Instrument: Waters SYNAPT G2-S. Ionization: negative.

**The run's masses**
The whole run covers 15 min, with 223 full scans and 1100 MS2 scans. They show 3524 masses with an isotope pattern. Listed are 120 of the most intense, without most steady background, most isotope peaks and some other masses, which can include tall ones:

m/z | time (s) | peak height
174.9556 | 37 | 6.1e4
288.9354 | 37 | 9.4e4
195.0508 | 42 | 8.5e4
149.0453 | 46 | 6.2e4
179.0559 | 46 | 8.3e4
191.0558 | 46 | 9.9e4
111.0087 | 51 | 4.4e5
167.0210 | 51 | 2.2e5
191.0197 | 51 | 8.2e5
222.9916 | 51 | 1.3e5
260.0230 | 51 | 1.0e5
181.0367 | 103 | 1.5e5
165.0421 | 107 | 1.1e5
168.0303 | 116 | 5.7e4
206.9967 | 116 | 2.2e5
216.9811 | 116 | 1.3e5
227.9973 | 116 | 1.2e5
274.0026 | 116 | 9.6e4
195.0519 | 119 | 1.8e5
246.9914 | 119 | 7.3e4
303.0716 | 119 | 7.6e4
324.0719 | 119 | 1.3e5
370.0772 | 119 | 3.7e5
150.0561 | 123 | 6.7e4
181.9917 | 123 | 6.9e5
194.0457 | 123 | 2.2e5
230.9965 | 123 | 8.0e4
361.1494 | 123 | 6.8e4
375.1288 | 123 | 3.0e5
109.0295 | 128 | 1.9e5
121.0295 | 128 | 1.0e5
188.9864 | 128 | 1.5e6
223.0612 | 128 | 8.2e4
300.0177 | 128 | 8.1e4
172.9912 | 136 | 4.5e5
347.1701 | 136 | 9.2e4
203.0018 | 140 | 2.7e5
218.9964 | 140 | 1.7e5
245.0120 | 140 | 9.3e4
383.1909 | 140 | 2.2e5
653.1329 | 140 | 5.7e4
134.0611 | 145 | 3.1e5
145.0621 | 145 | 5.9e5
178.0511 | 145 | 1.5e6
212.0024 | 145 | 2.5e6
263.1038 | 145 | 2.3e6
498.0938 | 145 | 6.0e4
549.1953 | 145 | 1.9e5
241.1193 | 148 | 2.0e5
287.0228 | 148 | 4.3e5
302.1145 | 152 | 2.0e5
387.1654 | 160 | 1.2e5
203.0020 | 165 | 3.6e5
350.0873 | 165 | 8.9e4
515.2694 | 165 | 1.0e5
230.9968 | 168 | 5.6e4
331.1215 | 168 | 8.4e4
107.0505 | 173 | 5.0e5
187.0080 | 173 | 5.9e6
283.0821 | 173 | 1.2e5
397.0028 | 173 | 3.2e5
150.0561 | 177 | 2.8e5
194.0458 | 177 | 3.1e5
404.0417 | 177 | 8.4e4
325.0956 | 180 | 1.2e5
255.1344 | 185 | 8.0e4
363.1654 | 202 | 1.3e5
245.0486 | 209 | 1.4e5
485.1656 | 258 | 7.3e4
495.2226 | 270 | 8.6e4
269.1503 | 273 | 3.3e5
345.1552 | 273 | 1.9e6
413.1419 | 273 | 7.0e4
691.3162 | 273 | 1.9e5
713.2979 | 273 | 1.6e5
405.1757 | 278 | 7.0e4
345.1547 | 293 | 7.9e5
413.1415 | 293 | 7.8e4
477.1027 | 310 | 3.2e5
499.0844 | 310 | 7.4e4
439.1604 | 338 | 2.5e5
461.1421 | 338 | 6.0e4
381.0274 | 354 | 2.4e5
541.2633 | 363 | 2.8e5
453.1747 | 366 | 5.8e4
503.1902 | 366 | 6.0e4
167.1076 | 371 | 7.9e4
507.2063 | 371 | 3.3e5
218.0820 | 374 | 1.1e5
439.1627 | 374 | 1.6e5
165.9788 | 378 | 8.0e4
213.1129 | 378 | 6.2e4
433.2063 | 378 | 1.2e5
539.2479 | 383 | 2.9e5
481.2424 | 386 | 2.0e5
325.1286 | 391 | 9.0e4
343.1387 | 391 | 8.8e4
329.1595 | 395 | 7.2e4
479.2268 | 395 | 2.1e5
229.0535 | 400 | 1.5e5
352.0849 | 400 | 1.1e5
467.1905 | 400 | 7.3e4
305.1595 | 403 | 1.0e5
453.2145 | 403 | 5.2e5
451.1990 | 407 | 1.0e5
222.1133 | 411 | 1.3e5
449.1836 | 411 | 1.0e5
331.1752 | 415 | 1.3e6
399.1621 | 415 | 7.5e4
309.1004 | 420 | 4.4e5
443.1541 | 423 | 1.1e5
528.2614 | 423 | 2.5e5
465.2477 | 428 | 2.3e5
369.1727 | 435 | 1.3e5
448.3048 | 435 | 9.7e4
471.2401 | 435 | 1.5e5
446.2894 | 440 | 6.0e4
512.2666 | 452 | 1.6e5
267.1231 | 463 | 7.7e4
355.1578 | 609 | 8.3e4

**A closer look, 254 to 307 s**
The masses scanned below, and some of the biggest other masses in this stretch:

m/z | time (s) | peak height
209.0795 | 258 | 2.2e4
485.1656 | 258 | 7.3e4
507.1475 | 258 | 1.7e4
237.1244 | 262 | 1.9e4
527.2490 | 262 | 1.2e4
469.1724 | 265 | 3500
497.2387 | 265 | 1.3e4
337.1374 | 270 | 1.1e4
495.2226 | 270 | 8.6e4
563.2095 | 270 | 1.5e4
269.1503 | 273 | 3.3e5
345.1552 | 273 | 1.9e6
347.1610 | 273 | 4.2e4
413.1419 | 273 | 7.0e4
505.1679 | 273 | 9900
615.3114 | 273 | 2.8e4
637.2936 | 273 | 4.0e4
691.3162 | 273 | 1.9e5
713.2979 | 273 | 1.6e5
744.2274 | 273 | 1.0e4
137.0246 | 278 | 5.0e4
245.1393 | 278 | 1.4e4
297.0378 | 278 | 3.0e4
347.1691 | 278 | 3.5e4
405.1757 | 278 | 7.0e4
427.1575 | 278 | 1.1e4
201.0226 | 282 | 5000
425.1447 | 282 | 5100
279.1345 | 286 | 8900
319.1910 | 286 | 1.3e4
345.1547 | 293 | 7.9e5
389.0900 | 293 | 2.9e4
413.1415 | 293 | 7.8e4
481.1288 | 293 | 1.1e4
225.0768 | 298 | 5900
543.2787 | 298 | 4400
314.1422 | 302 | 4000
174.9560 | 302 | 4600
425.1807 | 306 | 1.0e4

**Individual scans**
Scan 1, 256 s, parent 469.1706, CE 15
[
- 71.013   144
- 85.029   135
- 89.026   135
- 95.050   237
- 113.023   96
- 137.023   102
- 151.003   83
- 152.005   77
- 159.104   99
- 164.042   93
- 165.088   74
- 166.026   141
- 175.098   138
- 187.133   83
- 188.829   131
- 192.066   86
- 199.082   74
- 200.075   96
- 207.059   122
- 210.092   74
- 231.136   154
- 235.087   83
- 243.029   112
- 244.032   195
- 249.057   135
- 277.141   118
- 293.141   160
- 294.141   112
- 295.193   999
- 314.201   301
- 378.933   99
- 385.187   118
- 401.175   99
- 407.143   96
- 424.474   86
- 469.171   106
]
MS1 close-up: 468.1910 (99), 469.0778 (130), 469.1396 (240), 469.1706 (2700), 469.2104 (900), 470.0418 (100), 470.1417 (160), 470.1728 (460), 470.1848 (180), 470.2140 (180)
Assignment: Losses from the precursor: C6H8O6 to 293.141.

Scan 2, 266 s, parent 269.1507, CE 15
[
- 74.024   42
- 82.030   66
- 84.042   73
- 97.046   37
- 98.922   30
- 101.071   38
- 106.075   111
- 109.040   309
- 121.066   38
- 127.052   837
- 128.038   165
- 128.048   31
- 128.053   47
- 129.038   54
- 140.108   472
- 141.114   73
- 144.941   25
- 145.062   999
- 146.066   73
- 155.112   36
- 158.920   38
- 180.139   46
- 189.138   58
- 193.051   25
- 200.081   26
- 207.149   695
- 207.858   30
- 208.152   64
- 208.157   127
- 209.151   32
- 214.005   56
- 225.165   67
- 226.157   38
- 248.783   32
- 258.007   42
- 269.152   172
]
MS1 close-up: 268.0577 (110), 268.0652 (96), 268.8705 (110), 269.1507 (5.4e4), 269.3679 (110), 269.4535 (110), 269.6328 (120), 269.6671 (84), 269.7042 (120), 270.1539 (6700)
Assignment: C13H21N2O4-; most likely C13H22N2O4 as [M-H]-. No structure assigned. Estimated probability 0.97. Likely class: Carboxylic acids and derivatives.
Annotated peaks:
- m/z 74.024 C2H4NO2- (C11H17NO2 lost)
- m/z 82.030 C4H4NO- (C9H17NO3 lost)
- m/z 109.040 C5H5N2O- (C8H16O3 lost)
- m/z 127.052 C5H7N2O2- (C8H14O2 lost)
- m/z 140.108 C8H14NO- (C5H7NO3 lost)
- m/z 145.062 C5H9N2O3- (C8H12O lost)
- m/z 180.139 C11H18NO- (C2H3NO3 lost)
- m/z 189.138 C12H17N2- (CH4O4 lost)
- m/z 207.149 C12H19N2O- (CH2O3 lost)
- m/z 269.152 precursor

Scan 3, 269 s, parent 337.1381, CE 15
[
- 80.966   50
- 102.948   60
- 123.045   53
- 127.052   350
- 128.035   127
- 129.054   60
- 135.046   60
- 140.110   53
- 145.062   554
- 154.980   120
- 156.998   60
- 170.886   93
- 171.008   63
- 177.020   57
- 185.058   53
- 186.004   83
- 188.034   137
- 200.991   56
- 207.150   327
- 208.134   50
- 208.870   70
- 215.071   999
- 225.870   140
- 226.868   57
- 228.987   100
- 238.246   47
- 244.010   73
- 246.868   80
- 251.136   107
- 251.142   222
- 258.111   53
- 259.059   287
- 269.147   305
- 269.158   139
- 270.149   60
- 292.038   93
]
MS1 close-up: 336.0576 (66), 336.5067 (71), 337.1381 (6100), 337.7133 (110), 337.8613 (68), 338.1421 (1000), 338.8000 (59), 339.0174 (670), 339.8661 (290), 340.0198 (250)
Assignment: Comes out with scan 2, and the two masses fit one molecule, C13H22N2O4, as [M-H]- there and [M-H+HCOONa]- here. So this ion is probably C14H22N2NaO6-.
Annotated peaks:
- m/z 123.045 C7H7O2-
- m/z 128.035 C5H6NO3-
- m/z 135.046 C8H7O2-
- m/z 177.020 C9H5O4-
- m/z 186.004 C6H4NO6- (C8H18NNa lost)
- m/z 188.034 C8H7NNaO3- (C6H15NO3 lost)
- m/z 208.134 C12H18NO2- (C2H4NNaO4 lost)
- m/z 251.136 C11H20N2NaO3- (C3H2O3 lost)
- m/z 251.142 C13H19N2O3- (CH3NaO3 lost)
- m/z 258.111 C13H17NNaO3- (CH5NO3 lost)

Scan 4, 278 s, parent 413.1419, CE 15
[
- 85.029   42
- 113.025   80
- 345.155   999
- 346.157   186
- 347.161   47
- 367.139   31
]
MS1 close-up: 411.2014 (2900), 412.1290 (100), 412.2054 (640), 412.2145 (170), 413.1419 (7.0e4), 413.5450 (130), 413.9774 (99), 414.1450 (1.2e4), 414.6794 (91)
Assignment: The ion is C17H26NaO10-. Another ion of the same compound would help confirm this. Estimated probability 0.97.
Annotated peaks:
- m/z 85.029 C4H5O2-
- m/z 113.025 C5H5O3-

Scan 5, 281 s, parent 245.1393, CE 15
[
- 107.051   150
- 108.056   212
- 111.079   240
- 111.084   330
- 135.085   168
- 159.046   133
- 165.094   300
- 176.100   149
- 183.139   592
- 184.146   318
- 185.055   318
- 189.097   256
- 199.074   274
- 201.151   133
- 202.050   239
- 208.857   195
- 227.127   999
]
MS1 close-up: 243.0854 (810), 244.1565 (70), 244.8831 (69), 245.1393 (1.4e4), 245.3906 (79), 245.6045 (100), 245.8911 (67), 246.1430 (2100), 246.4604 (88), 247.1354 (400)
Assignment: C12H21O5-; most likely C12H22O5 as [M-H]-. No structure assigned. Some main peaks are unassigned, so the spectrum may be mixed.

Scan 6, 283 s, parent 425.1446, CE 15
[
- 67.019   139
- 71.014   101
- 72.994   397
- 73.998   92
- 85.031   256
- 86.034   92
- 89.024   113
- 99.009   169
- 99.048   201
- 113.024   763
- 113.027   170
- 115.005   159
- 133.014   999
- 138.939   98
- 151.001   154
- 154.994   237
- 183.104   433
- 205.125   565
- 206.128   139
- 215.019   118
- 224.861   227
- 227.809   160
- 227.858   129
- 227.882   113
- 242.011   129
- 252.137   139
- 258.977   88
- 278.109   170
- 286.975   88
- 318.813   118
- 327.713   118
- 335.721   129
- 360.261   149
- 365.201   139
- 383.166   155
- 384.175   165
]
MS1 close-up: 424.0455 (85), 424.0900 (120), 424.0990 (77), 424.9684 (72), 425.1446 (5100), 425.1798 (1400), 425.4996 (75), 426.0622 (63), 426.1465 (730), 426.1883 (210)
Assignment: Tentative composition C20H25O10-. Another ion of the same compound would help confirm this. Estimated probability 0.74.
Annotated peaks:
- m/z 67.019 C4H3O-
- m/z 71.014 C3H3O2-
- m/z 72.994 C2HO3-
- m/z 85.031 C4H5O2-
- m/z 89.024 C3H5O3-
- m/z 99.009 C4H3O3-
- m/z 113.024 C5H5O3-
- m/z 115.005 C4H3O4-
- m/z 133.014 C4H5O5-
- m/z 183.104 C10H15O3-
- m/z 205.125 C13H17O2-
- m/z 215.019 C8H7O7-

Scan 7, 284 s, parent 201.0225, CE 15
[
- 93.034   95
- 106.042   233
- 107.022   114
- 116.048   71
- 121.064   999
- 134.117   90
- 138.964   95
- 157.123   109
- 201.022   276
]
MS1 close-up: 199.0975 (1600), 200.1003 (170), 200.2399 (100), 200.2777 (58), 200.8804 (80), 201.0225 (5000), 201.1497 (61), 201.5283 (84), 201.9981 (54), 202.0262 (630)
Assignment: The ion is C8H9O4S-. A better scan would help confirm this.

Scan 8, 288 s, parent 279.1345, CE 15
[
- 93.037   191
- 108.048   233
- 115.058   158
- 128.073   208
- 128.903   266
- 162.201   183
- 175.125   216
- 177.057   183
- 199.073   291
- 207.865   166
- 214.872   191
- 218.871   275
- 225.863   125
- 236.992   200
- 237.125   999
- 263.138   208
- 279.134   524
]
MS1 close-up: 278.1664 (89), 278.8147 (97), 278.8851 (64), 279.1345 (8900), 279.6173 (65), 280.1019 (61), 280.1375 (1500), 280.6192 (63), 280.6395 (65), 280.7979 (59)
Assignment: Losses from the precursor: C2H2O to 237.125. Formula candidates: C14H19N2O4-, score 0.26.

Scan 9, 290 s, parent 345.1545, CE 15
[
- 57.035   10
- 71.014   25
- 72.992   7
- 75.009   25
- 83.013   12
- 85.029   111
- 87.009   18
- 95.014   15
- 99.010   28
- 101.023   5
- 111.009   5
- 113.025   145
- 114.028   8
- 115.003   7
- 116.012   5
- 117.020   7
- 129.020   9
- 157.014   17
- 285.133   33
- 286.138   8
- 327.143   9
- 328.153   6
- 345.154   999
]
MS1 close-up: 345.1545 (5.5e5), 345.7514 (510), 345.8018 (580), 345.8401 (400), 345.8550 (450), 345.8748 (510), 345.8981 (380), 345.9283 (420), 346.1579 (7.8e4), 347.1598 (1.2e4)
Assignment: The ion is C16H25O8-. Estimated probability 1.00.
Annotated peaks:
- m/z 57.035 C3H5O-
- m/z 71.014 C3H3O2-
- m/z 72.992 C2HO3-
- m/z 75.009 C2H3O3-
- m/z 83.013 C4H3O2-
- m/z 85.029 C4H5O2-
- m/z 87.009 C3H3O3-
- m/z 95.014 C5H3O2-
- m/z 99.010 C4H3O3-
- m/z 113.025 C5H5O3-
- m/z 115.003 C4H3O4-
- m/z 117.020 C4H5O4-
- m/z 129.020 C5H5O4-
- m/z 157.014 C6H5O5- (C10H20O3 lost)
- m/z 285.133 C14H21O6- (C2H4O2 lost)
- m/z 327.143 C16H23O7- (H2O lost)
- m/z 345.154 precursor

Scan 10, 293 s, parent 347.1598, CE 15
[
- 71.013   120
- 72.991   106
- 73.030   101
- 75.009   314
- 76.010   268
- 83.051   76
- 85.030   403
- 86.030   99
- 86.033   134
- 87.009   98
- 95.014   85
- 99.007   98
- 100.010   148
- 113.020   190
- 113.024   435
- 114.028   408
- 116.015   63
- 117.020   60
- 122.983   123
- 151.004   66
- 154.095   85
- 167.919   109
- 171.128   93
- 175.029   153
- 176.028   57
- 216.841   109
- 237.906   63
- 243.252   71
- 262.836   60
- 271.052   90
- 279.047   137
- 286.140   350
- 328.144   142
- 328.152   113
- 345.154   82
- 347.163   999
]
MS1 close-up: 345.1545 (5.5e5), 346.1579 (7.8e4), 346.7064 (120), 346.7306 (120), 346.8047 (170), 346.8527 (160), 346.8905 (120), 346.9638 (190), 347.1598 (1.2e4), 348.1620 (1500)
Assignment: Losses from the precursor: C6H8O6 to 171.128.

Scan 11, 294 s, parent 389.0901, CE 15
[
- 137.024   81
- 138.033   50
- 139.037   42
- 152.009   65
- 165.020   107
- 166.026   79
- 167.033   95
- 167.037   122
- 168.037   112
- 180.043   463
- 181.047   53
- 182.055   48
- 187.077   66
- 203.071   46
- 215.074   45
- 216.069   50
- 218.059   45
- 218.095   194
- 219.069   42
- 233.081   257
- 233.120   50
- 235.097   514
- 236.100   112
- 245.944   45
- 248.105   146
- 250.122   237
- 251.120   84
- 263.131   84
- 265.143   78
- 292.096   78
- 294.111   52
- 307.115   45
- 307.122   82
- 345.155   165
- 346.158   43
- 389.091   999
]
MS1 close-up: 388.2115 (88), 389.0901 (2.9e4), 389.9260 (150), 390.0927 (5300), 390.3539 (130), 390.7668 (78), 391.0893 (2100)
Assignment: Tentative composition C16H21O9S-. Estimated probability 0.75.
Annotated peaks:
- m/z 137.024 C7H5O3-
- m/z 165.020 C8H5O4-
- m/z 167.037 C5H11O4S-
- m/z 187.077 C12H11O2-
- m/z 203.071 C12H11O3- (C4H10O6S lost)
- m/z 215.074 C10H15O3S- (C6H6O6 lost)
- m/z 219.069 C9H15O4S- (C7H6O5 lost)
- m/z 233.081 C13H13O4- (C3H8O5S lost)
- m/z 235.097 C13H15O4- (C3H6O5S lost)
- m/z 263.131 C15H19O4- (CH2O5S lost)
- m/z 265.143 C15H21O4- (CO5S lost)
- m/z 307.122 C16H19O6- (H2O3S lost)
- m/z 389.091 precursor

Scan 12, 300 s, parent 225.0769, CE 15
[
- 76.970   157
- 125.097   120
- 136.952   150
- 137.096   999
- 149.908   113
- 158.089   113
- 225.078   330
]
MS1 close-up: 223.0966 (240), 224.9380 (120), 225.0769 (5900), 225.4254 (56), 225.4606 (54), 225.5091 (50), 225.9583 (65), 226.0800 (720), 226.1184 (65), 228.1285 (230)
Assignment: Tentative composition C11H13O5-. A better scan would help confirm this.

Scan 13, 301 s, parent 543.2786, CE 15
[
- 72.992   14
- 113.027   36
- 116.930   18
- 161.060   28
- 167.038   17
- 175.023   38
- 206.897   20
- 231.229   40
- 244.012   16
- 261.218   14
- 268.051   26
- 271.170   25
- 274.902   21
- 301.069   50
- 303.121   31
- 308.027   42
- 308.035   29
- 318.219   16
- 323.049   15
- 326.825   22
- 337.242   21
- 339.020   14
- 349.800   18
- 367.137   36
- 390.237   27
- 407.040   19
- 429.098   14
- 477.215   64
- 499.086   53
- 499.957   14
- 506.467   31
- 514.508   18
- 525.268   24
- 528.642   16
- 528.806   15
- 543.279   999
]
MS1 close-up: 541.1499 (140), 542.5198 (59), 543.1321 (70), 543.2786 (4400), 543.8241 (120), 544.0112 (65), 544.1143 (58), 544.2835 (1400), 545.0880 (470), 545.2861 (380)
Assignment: Losses from the precursor: H2O to 525.268.

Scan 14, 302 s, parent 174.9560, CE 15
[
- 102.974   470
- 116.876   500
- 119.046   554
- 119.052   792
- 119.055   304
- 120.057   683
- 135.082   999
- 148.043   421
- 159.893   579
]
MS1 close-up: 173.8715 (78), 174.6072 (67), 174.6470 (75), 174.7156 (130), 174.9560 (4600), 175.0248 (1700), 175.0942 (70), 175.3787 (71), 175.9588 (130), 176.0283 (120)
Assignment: Tentative composition CH5O6P2-. Some main peaks are unassigned, so the spectrum may be mixed.

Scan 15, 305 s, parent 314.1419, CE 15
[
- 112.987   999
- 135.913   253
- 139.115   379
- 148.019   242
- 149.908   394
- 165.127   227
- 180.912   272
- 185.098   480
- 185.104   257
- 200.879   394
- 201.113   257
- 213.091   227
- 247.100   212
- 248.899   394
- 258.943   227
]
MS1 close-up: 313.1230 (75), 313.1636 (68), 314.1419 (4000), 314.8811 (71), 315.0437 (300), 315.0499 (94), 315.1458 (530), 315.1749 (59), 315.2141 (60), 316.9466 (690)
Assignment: Tentative composition C15H24NO4S-. A better scan would help confirm this.

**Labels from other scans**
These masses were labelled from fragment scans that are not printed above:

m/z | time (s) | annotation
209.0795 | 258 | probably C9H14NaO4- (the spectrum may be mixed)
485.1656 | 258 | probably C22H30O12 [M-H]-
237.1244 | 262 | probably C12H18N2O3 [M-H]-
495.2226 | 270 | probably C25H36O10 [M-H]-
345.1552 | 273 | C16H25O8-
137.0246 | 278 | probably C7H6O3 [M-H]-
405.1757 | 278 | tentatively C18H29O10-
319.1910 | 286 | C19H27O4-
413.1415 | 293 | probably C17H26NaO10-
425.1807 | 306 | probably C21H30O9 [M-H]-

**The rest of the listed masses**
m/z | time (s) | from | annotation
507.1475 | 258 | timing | probably [M+Na-2H]- of the molecule that gives 485.1656 (C22H30O12)
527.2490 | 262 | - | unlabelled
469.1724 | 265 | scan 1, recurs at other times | unlabelled (perhaps background, or a peak's tail)
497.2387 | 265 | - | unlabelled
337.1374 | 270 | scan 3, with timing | probably [M-H+HCOONa]- of the molecule that gives 269.1503 (C13H22N2O4)
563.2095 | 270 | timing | probably [M-H+HCOONa]- of the molecule that gives 495.2226 (C25H36O10)
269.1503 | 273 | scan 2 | probably C13H22N2O4 [M-H]-
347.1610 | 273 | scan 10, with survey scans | probably an isotope peak of 345.1552
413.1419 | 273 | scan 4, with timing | probably [M-H+HCOONa]- of the molecule that gives 345.1552 (C16H26O8)
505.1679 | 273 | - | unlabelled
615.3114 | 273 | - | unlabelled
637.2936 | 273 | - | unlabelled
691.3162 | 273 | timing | probably [2M-H]- of the molecule that gives 345.1552 (C16H26O8)
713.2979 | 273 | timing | probably [2M+Na-2H]- of the molecule that gives 345.1552 (C16H26O8)
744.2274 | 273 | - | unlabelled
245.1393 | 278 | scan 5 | probably C12H22O5 [M-H]- (the spectrum may be mixed)
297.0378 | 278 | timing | probably [2M+Na-2H]- of the molecule that gives 137.0246 (C7H6O3)
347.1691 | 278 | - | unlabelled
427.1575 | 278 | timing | probably [M-H+CH3COONa]- of the molecule that gives 405.1757 (tentatively C16H26O8)
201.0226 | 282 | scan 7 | probably C8H9O4S-
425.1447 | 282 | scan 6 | tentatively C20H25O10-
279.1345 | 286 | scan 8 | unlabelled
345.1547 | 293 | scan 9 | C16H25O8-
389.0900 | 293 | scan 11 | tentatively C16H21O9S-
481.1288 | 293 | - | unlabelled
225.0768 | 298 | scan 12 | tentatively C11H13O5-
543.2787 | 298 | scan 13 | unlabelled
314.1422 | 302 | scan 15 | tentatively C15H24NO4S-
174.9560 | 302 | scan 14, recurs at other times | tentatively CH5O6P2- (the spectrum may be mixed) (perhaps background, or a peak's tail)

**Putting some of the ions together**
- At 258 s, 2 masses probably come from one molecule, C22H30O12: 485.1656 [M-H]- and 507.1475 [M+Na-2H]-.
- At 270 s, 2 masses probably come from one molecule, C25H36O10: 495.2226 [M-H]- and 563.2095 [M-H+HCOONa]-.
- At 273 s, 2 masses probably come from one molecule, C13H22N2O4: 269.1503 [M-H]- and 337.1374 [M-H+HCOONa]-.
- At 273 s, 4 masses probably come from one molecule, C16H26O8: 345.1552 [M-H]-, 413.1419 [M-H+HCOONa]-, 691.3162 [2M-H]- and 713.2979 [2M+Na-2H]-.
- At 278 s, 2 masses probably come from one molecule, C7H6O3: 137.0246 [M-H]- and 297.0378 [2M+Na-2H]-.
- At 278 s, 2 masses probably come from one molecule, C16H26O8: 405.1757 [M+CH3COO]- and 427.1575 [M-H+CH3COONa]-.